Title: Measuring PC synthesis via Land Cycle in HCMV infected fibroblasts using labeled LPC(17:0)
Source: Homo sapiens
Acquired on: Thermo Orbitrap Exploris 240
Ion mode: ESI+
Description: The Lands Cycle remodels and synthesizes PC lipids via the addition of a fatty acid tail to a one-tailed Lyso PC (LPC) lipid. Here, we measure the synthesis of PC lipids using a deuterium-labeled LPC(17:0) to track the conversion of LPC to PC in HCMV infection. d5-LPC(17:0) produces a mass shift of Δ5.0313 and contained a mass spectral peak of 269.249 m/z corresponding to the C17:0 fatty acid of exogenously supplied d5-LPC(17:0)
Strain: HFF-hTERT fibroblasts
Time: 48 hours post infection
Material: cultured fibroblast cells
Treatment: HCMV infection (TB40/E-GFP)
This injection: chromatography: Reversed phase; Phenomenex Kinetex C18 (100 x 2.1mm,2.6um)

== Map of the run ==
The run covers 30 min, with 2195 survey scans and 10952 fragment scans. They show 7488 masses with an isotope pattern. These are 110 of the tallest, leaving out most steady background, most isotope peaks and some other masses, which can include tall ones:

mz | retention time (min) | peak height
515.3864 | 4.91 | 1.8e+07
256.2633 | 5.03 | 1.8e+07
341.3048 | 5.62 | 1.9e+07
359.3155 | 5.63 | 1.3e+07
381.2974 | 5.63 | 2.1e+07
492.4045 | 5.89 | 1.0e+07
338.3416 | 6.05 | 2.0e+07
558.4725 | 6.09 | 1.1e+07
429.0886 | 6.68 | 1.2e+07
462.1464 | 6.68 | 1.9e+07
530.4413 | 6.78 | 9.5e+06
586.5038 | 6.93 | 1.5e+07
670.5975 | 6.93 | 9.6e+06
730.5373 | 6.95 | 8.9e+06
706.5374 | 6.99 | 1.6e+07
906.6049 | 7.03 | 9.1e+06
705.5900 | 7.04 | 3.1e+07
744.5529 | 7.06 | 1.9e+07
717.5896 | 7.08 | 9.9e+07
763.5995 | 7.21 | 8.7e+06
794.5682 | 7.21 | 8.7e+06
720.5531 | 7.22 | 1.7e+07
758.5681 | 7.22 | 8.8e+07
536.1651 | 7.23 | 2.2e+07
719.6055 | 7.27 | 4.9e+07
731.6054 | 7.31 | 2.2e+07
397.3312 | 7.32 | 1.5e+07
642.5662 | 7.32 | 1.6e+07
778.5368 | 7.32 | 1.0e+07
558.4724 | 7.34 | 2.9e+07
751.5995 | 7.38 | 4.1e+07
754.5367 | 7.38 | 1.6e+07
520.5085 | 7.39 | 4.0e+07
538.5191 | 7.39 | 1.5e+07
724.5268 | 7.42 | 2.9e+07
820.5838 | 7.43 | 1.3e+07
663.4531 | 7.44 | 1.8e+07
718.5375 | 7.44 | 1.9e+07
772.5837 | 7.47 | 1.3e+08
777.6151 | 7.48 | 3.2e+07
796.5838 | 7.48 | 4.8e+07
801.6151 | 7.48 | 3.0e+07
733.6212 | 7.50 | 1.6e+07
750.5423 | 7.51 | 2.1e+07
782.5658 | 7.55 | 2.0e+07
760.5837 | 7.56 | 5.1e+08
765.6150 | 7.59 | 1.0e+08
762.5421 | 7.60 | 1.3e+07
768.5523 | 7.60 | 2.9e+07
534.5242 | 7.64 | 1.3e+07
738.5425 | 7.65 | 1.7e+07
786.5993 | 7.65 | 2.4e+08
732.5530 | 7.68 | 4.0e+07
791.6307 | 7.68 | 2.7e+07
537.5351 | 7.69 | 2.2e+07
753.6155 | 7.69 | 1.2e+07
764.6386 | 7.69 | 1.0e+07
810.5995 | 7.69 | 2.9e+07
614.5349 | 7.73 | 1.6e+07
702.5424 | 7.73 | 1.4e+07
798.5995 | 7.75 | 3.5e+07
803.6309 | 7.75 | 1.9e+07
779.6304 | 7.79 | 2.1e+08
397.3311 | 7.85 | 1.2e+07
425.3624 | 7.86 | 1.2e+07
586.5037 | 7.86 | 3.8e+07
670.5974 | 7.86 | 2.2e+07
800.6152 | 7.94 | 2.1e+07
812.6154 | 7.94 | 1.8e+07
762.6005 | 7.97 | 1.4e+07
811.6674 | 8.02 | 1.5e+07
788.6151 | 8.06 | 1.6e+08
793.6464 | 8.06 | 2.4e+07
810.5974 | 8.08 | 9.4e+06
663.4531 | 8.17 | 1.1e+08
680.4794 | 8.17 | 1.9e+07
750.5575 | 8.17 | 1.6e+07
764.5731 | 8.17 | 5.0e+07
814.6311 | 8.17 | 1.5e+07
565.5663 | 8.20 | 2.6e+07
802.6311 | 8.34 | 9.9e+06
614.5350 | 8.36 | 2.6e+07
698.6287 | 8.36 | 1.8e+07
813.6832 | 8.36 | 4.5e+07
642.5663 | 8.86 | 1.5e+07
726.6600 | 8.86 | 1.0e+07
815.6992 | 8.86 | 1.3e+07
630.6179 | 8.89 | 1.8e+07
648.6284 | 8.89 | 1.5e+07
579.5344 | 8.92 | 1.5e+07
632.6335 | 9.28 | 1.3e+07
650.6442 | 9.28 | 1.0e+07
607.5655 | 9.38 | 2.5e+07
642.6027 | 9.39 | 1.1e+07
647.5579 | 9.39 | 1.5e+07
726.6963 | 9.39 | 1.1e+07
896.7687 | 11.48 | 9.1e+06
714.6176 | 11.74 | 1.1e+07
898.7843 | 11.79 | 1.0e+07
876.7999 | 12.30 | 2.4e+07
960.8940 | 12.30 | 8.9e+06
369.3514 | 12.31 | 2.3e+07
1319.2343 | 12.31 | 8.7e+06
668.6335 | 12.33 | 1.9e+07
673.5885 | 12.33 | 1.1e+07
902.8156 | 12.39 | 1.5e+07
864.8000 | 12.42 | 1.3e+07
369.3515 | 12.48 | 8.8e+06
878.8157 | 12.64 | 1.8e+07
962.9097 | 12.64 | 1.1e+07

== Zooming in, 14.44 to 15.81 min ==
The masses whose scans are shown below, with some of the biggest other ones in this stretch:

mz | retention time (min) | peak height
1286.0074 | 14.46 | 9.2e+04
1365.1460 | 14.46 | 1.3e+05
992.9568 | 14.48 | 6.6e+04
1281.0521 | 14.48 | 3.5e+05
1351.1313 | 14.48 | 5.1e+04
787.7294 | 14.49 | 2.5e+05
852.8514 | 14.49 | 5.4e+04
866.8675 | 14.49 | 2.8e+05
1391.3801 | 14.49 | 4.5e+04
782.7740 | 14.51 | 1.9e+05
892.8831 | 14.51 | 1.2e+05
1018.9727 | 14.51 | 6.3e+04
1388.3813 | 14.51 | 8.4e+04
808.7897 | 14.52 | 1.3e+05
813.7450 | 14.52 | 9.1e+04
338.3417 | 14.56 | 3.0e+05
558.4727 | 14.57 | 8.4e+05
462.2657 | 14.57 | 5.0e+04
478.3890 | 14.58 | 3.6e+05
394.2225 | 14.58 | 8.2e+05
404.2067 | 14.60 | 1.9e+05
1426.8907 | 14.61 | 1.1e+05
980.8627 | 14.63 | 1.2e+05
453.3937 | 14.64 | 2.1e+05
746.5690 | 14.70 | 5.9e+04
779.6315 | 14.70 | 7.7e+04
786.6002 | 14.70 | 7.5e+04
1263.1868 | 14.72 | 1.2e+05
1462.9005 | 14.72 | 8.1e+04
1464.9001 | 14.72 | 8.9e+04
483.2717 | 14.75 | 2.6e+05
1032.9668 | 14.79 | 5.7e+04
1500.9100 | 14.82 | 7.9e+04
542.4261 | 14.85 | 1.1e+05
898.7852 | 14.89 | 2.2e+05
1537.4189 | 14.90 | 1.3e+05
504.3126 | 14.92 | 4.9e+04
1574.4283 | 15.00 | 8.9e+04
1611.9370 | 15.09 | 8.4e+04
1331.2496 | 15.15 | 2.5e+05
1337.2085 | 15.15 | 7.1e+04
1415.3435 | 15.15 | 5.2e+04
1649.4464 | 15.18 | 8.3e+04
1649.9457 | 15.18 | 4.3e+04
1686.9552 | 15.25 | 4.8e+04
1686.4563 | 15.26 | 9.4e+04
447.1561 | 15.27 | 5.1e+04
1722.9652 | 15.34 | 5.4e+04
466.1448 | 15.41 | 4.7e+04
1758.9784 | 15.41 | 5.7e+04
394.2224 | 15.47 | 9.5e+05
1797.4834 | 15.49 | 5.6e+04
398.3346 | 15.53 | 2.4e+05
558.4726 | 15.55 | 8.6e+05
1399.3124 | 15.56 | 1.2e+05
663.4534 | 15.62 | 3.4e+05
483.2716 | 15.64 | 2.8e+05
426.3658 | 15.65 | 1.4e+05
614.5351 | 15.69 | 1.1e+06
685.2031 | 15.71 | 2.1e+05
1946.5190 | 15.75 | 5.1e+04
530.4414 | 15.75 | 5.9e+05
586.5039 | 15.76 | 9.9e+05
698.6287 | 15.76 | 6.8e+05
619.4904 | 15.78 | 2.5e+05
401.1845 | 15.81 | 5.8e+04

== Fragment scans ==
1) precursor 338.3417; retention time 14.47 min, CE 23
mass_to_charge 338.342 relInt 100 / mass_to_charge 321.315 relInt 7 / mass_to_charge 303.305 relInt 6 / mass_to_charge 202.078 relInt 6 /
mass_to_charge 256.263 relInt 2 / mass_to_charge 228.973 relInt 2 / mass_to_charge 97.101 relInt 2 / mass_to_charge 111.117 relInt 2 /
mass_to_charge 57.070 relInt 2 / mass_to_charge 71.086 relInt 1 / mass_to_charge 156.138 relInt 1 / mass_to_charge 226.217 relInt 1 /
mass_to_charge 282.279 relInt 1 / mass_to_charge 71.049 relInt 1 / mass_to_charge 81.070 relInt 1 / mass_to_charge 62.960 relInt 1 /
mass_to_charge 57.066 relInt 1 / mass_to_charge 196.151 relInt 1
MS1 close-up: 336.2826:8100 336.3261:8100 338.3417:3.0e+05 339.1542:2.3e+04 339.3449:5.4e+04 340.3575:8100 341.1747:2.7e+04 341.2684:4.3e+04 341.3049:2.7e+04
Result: A weak lead: FA 22:1 amide, C22H43NO, [M+H]+.
Annotated peaks: 57.070 C4H9+; 71.049 C4H7O+; 71.086 C5H11+; 81.070 C6H9+; 97.101 C7H13+; 111.117 C8H15+; 156.138 C9H18NO+; 226.217 C14H28NO+; 256.263 C16H34NO+ (C6H10 lost); 282.279 C18H36NO+ (C4H8 lost); 303.305 C22H39+ (H2O + NH3 lost); 321.315 C22H41O+ (NH3 lost); 338.342 precursor

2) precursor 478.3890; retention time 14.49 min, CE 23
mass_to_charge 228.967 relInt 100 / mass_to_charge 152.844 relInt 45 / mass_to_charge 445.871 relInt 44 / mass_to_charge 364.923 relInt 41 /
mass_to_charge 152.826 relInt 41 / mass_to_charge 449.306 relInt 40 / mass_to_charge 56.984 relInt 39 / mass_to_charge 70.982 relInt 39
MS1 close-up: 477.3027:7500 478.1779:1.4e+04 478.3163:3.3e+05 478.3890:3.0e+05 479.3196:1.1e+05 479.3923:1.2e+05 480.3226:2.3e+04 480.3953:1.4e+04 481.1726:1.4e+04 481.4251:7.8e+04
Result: Best ion formula, uncertain: C29H52NO4+. A better scan would help confirm this. Much of the strong signal is not assigned to this ion. The spectrum may be mixed.

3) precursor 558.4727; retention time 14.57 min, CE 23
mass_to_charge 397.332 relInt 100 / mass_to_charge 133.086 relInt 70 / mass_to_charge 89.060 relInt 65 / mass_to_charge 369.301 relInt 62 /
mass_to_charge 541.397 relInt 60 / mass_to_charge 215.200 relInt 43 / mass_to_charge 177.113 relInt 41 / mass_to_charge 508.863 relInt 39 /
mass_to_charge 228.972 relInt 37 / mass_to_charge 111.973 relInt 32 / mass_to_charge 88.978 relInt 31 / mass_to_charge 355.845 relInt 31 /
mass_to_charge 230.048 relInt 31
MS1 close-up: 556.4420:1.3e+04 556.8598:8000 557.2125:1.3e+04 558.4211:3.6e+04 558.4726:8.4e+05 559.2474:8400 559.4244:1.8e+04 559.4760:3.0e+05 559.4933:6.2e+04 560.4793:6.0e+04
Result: C32H64NO6+; most likely C32H60O6 as [M+NH4]+. No structure assigned.
Annotated peaks: 215.200 C13H27O2+; 369.301 C22H41O4+; 397.332 C24H45O4+

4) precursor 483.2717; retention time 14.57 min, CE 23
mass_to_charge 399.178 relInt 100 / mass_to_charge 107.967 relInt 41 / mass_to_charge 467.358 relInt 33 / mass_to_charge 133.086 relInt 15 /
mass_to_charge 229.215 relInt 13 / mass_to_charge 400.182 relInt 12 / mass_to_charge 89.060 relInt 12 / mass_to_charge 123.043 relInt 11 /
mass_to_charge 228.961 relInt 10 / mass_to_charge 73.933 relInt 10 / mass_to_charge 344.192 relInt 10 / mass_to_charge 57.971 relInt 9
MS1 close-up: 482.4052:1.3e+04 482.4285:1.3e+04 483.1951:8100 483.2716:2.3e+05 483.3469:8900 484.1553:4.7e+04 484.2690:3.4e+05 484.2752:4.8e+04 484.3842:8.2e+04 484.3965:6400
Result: No annotation.

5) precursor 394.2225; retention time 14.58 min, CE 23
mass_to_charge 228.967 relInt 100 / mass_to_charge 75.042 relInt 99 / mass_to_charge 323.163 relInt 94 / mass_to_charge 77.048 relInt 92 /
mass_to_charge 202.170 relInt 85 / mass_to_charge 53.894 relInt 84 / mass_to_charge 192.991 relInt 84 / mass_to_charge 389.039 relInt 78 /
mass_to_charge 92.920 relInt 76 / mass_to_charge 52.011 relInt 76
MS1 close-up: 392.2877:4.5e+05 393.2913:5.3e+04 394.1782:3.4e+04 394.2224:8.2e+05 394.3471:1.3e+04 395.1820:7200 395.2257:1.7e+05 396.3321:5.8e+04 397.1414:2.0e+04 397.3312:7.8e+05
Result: Best ion formula, uncertain: C21H32NO6+. A better scan would help confirm this.

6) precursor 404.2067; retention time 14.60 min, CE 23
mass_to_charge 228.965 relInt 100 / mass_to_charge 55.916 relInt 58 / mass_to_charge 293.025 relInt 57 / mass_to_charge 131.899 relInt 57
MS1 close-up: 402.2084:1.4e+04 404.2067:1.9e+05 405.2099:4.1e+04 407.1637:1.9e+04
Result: Best ion formula, uncertain: C22H30NO6+. A better scan would help confirm this. Much of the strong signal is not assigned to this ion.

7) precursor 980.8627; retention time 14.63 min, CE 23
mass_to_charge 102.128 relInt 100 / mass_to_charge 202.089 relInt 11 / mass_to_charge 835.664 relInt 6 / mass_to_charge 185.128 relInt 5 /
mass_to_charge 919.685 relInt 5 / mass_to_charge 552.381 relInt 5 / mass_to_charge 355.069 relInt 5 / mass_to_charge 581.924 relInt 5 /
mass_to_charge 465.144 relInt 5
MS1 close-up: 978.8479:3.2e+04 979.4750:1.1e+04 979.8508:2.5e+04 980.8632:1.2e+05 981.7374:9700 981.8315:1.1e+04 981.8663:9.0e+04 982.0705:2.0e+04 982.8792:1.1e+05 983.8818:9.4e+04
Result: Best ion formula, uncertain: C63H114NO6+.

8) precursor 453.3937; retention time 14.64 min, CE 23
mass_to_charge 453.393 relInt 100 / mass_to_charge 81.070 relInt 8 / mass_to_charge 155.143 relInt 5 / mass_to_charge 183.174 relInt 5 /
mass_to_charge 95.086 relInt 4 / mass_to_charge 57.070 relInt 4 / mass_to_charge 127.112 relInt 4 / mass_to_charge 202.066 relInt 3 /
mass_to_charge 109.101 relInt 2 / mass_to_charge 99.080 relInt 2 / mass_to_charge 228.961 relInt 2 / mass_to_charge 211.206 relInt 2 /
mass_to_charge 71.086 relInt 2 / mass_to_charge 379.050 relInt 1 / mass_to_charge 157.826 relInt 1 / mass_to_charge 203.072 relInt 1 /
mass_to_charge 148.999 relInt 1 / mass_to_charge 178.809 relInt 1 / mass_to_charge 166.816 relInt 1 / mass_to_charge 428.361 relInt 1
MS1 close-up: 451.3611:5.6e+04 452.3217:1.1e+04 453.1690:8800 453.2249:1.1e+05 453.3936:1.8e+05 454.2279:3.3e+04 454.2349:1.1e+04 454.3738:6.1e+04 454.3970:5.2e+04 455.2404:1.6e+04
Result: Best ion formula, uncertain: C28H53O4+.
Annotated peaks: 57.070 C4H9+; 71.086 C5H11+; 81.070 C6H9+; 95.086 C7H11+; 99.080 C6H11O+; 109.101 C8H13+; 127.112 C8H15O+; 155.143 C10H19O+; 183.174 C12H23O+; 211.206 C14H27O+; 453.393 precursor

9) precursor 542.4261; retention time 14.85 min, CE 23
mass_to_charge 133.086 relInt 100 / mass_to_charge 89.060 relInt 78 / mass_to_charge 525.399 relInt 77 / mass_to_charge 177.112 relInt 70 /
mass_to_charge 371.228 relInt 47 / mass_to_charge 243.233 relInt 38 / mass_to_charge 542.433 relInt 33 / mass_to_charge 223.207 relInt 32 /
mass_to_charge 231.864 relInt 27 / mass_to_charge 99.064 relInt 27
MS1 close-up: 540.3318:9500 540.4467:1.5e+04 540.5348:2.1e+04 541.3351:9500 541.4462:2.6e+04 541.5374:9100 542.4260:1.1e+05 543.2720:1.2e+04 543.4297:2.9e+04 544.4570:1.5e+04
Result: [M+NH4]+ of C27H56O9; a weak lead is CCCCCCCCCCCOCCOCCOCCOCCOCCOCCOCCOCCO or something close to it.
Ranked candidates for C27H56O9 [M+NH4]+: CCCCCCCCCCCOCCOCCOCCOCCOCCOCCOCCOCCO (48%); none of these (52%)
Annotated peaks: 89.060 C4H9O2+; 133.086 C6H13O3+; 177.112 C8H17O4+; 243.233 C15H31O2+; 371.228 C16H35O9+; 525.399 C27H57O9+ (NH3 lost)

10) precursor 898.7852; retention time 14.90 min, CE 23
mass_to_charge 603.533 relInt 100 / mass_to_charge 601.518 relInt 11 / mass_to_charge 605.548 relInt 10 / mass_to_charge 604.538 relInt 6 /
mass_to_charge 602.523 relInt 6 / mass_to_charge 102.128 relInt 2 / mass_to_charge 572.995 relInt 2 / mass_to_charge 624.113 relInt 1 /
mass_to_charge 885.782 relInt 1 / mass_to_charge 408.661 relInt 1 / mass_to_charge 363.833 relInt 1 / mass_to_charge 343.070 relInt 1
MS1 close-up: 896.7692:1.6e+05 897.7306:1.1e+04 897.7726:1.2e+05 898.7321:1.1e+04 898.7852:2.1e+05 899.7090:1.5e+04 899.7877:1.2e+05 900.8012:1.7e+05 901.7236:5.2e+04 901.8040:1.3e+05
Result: C57H104NO6+; most likely C57H100O6 as [M+NH4]+. No structure assigned. Likely class: Glycerolipids.
Annotated peaks: 601.518 C39H69O4+; 603.533 C39H71O4+

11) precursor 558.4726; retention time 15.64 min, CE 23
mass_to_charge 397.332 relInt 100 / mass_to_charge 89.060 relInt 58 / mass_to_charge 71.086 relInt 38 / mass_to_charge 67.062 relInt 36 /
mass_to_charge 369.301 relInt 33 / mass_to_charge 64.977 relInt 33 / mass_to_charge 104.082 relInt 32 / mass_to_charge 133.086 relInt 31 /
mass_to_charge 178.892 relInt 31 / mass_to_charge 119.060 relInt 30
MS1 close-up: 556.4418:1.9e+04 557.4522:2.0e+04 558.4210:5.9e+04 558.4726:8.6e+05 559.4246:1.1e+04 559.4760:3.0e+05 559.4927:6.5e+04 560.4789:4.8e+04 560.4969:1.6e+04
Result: Best ion formula, uncertain: C32H64NO6+.
Annotated peaks: 71.086 C5H11+; 369.301 C22H41O4+; 397.332 C24H45O4+

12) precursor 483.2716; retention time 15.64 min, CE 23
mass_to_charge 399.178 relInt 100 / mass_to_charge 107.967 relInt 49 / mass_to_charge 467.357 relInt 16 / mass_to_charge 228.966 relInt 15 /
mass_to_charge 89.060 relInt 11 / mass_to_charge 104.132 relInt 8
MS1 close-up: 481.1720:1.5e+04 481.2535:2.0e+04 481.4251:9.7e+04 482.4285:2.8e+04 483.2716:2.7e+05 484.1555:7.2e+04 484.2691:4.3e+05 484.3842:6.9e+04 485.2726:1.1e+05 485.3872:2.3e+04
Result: Best ion formula, uncertain: C27H40NaO6+. Another ion of the same compound would help confirm this.
Annotated peaks: 399.178 C21H28NaO6+ (C6H12 lost)

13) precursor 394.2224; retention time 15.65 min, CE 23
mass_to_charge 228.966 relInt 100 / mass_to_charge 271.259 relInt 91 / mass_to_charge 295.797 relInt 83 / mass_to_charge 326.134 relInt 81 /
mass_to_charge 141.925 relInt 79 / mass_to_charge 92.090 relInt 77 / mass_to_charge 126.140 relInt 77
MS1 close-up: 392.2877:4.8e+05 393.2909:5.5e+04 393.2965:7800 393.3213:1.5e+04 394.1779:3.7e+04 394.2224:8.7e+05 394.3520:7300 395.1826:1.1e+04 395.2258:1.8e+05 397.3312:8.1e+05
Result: Best ion formula, uncertain: C21H32NO6+. A better scan would help confirm this.

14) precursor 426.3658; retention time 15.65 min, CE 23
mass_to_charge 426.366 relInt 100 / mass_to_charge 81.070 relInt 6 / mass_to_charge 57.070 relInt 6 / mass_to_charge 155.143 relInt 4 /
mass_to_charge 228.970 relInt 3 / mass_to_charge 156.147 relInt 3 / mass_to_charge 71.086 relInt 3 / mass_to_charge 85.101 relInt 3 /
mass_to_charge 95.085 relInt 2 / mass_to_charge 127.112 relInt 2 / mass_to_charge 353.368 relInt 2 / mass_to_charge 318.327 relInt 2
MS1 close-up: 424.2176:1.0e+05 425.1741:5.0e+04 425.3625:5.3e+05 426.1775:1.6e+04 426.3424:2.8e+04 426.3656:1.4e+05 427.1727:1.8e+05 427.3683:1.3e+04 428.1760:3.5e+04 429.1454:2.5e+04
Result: Ion formula C26H49O4+; adduct and structure open. What was isolated is the M+1 isotope of that ion.

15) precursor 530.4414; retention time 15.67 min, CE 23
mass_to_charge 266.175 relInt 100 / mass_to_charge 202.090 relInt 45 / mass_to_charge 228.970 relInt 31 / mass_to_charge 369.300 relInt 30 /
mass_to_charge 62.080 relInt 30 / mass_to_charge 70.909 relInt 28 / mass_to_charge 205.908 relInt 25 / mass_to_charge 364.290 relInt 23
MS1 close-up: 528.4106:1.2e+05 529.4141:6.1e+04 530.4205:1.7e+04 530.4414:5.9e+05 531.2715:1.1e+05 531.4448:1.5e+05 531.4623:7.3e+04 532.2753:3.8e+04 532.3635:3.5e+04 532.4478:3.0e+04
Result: Best ion formula, uncertain: C30H60NO6+. A better scan would help confirm this. Much of the strong signal is not assigned to this ion.

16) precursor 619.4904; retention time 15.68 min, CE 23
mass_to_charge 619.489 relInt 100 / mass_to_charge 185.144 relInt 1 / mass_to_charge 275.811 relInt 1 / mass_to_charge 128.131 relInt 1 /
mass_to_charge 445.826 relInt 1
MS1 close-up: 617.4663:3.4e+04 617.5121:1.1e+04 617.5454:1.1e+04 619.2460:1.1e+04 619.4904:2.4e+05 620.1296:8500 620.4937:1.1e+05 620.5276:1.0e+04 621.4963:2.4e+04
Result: Best ion formula, uncertain: C36H68NaO6+. A better scan would help confirm this.

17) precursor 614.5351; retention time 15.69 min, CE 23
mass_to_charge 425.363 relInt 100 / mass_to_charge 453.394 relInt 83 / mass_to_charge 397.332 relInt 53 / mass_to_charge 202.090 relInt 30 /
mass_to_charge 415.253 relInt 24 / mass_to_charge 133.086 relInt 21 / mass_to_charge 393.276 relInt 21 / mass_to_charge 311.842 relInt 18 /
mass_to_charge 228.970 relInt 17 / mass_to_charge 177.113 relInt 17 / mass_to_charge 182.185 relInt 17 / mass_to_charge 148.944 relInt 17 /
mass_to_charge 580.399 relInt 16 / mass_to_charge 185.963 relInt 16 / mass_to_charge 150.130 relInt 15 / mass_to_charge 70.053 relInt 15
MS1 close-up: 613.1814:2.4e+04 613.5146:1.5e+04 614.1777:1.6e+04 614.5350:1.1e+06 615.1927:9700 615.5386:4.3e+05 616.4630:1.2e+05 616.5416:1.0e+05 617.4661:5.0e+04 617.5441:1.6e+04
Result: Best ion formula, uncertain: C36H72NO6+.
Annotated peaks: 397.332 C24H45O4+; 425.363 C26H49O4+; 453.394 C28H53O4+

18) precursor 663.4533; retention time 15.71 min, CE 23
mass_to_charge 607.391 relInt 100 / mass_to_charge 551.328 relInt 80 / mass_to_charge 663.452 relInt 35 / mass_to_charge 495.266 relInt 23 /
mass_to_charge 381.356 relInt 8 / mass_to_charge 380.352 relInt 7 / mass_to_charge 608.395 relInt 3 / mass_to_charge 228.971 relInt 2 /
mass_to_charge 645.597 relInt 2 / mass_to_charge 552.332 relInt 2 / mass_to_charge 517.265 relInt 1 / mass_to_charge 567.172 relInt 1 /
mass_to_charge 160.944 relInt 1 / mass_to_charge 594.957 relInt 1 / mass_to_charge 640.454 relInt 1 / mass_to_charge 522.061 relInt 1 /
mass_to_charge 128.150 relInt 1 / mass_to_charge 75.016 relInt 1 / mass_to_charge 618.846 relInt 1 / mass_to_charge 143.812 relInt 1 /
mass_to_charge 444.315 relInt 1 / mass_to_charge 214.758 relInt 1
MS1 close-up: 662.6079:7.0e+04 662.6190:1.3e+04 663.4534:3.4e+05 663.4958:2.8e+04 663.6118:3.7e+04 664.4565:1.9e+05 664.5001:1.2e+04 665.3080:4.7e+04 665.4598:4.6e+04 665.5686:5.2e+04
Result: Likely Tris(2,4-di-tert-butylphenyl)phosphate, CC(C)(C)c1ccc(OP(=O)(Oc2ccc(C(C)(C)C)cc2C(C)(C)C)Oc2ccc(C(C)(C)C)cc2C(C)(C)C)c(C(C)(C)C)c1 (C42H63O4P, [M+H]+).
Ranked candidates for C42H63O4P [M+H]+: Tris(2,4-di-tert-butylphenyl)phosphate, CC(C)(C)c1ccc(OP(=O)(Oc2ccc(C(C)(C)C)cc2C(C)(C)C)Oc2ccc(C(C)(C)C)cc2C(C)(C)C)c(C(C)(C)C)c1 (78%); none of these (22%)
Annotated peaks: 495.266 C30H40O4P+; 551.328 C34H48O4P+; 607.391 C38H56O4P+ (C4H8 lost); 663.452 precursor

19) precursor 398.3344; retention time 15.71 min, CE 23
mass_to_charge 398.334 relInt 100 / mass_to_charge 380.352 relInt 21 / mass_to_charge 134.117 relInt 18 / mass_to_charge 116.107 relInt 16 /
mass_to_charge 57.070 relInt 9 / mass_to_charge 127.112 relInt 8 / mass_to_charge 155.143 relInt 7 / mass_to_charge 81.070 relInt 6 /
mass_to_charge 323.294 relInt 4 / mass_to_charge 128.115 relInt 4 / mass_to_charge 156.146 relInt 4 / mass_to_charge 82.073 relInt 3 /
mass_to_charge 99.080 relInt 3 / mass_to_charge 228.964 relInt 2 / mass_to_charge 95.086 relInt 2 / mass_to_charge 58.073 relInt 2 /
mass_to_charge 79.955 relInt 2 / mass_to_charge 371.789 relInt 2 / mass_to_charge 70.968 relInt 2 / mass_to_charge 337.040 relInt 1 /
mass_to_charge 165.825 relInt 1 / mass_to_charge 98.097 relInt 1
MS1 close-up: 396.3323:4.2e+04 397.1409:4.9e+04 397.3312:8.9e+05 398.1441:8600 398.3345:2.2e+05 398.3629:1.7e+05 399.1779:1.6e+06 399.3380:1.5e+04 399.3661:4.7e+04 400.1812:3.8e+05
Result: Ion formula C24H45O4+; adduct and structure open. What was isolated is the M+1 isotope of that ion.

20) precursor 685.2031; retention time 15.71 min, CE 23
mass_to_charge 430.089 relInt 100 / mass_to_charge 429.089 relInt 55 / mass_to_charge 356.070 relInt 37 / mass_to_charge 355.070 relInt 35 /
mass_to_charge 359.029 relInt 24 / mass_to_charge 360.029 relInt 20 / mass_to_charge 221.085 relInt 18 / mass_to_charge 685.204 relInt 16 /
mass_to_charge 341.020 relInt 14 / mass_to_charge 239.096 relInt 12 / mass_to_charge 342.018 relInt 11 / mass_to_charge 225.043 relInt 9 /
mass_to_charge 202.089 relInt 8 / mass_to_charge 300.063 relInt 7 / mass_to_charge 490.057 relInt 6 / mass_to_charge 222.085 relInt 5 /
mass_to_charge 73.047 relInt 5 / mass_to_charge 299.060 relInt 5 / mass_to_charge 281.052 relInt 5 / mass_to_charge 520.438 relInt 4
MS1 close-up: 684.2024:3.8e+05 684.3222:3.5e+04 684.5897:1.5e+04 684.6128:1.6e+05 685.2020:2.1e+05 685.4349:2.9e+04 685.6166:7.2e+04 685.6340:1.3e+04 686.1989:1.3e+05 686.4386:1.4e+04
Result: Reads as siloxane background ion. The spectrum may be mixed.

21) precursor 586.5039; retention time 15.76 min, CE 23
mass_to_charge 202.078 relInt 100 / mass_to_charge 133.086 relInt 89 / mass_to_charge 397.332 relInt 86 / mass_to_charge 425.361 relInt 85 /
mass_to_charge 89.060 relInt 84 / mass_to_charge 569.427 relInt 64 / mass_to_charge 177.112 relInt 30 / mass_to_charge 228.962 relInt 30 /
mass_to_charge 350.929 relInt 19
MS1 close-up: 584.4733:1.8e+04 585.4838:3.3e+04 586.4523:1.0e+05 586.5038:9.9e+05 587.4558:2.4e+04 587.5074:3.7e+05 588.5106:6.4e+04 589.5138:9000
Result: Ion formula C34H68NO6+; adduct and structure open.
Annotated peaks: 397.332 C24H45O4+; 425.361 C26H49O4+

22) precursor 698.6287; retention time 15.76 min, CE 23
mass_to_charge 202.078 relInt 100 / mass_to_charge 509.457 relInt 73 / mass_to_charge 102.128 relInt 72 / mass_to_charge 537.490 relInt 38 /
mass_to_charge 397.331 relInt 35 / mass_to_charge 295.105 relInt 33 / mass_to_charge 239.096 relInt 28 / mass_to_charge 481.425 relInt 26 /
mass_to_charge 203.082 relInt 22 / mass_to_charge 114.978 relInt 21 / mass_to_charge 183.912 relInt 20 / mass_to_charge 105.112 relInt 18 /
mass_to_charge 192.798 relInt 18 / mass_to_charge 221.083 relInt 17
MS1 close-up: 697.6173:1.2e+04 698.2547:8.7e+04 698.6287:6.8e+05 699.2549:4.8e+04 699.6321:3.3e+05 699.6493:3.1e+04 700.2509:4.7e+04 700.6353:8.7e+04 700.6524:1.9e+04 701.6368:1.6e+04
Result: Ion formula C42H84NO6+; adduct and structure open.

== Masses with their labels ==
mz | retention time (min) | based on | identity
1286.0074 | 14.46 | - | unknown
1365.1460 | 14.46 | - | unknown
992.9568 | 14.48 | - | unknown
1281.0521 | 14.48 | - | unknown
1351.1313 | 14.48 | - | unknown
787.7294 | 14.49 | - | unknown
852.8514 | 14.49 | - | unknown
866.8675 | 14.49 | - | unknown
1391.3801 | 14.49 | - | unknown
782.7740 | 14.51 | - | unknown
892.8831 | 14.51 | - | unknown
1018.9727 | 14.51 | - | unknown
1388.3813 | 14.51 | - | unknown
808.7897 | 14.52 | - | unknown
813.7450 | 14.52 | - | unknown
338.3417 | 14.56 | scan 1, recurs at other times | tentatively FA 22:1 amide, C22H43NO [M+H]+, usually a lab contaminant (perhaps background, or a peak's tail)
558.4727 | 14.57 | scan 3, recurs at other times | probably C32H60O6 [M+NH4]+ (perhaps background, or a peak's tail)
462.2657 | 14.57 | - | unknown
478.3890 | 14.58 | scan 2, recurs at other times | tentatively C29H52NO4+ (the spectrum may be mixed) (perhaps background, or a peak's tail)
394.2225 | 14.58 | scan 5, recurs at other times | tentatively C21H32NO6+ (perhaps background, or a peak's tail)
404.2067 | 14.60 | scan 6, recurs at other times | tentatively C22H30NO6+ (the spectrum may be mixed) (perhaps background, or a peak's tail)
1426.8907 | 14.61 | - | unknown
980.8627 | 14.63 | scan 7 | tentatively C63H114NO6+
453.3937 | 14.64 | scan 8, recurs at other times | tentatively C28H53O4+ (perhaps background, or a peak's tail)
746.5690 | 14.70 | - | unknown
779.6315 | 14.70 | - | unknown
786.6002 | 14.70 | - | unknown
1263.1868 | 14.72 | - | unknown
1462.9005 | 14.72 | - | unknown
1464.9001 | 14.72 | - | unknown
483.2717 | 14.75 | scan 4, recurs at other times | unknown (perhaps background, or a peak's tail)
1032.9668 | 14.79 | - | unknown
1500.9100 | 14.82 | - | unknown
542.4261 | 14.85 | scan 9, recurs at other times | tentatively CCCCCCCCCCCOCCOCCOCCOCCOCCOCCOCCOCCO or an isomer, C27H56O9 [M+NH4]+, usually a lab contaminant (perhaps background, or a peak's tail)
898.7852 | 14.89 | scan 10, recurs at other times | probably C57H100O6 [M+NH4]+ (perhaps background, or a peak's tail)
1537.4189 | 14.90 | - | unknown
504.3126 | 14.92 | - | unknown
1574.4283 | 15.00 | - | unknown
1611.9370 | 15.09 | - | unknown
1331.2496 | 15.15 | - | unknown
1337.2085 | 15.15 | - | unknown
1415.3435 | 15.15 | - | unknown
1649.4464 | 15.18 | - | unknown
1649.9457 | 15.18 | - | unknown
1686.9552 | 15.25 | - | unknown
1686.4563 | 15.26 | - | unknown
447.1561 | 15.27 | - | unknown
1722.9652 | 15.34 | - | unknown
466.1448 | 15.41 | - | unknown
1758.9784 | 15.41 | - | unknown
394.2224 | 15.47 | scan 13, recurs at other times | tentatively C21H32NO6+ (perhaps background, or a peak's tail)
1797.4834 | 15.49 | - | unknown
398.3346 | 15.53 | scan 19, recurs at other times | perhaps an isotope peak of C24H45O4+ (perhaps background, or a peak's tail)
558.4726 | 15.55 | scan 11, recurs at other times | tentatively C32H64NO6+ (perhaps background, or a peak's tail)
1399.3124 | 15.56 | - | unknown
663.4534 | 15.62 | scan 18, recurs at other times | likely Tris(2,4-di-tert-butylphenyl)phosphate, C42H63O4P [M+H]+, usually a lab contaminant (perhaps background, or a peak's tail)
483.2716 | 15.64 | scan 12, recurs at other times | tentatively C27H40NaO6+ (perhaps background, or a peak's tail)
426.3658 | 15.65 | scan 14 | perhaps an isotope peak of C26H49O4+
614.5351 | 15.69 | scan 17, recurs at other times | tentatively C36H72NO6+ (perhaps background, or a peak's tail)
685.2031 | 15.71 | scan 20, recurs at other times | probably a siloxane background ion (perhaps background, or a peak's tail)
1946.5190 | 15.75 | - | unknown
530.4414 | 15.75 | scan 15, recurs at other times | tentatively C30H60NO6+ (the spectrum may be mixed) (perhaps background, or a peak's tail)
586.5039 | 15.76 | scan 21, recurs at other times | C34H68NO6+ (perhaps background, or a peak's tail)
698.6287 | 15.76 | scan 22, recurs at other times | probably C42H84NO6+ (perhaps background, or a peak's tail)
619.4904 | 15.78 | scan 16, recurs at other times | tentatively C36H68NaO6+ (perhaps background, or a peak's tail)
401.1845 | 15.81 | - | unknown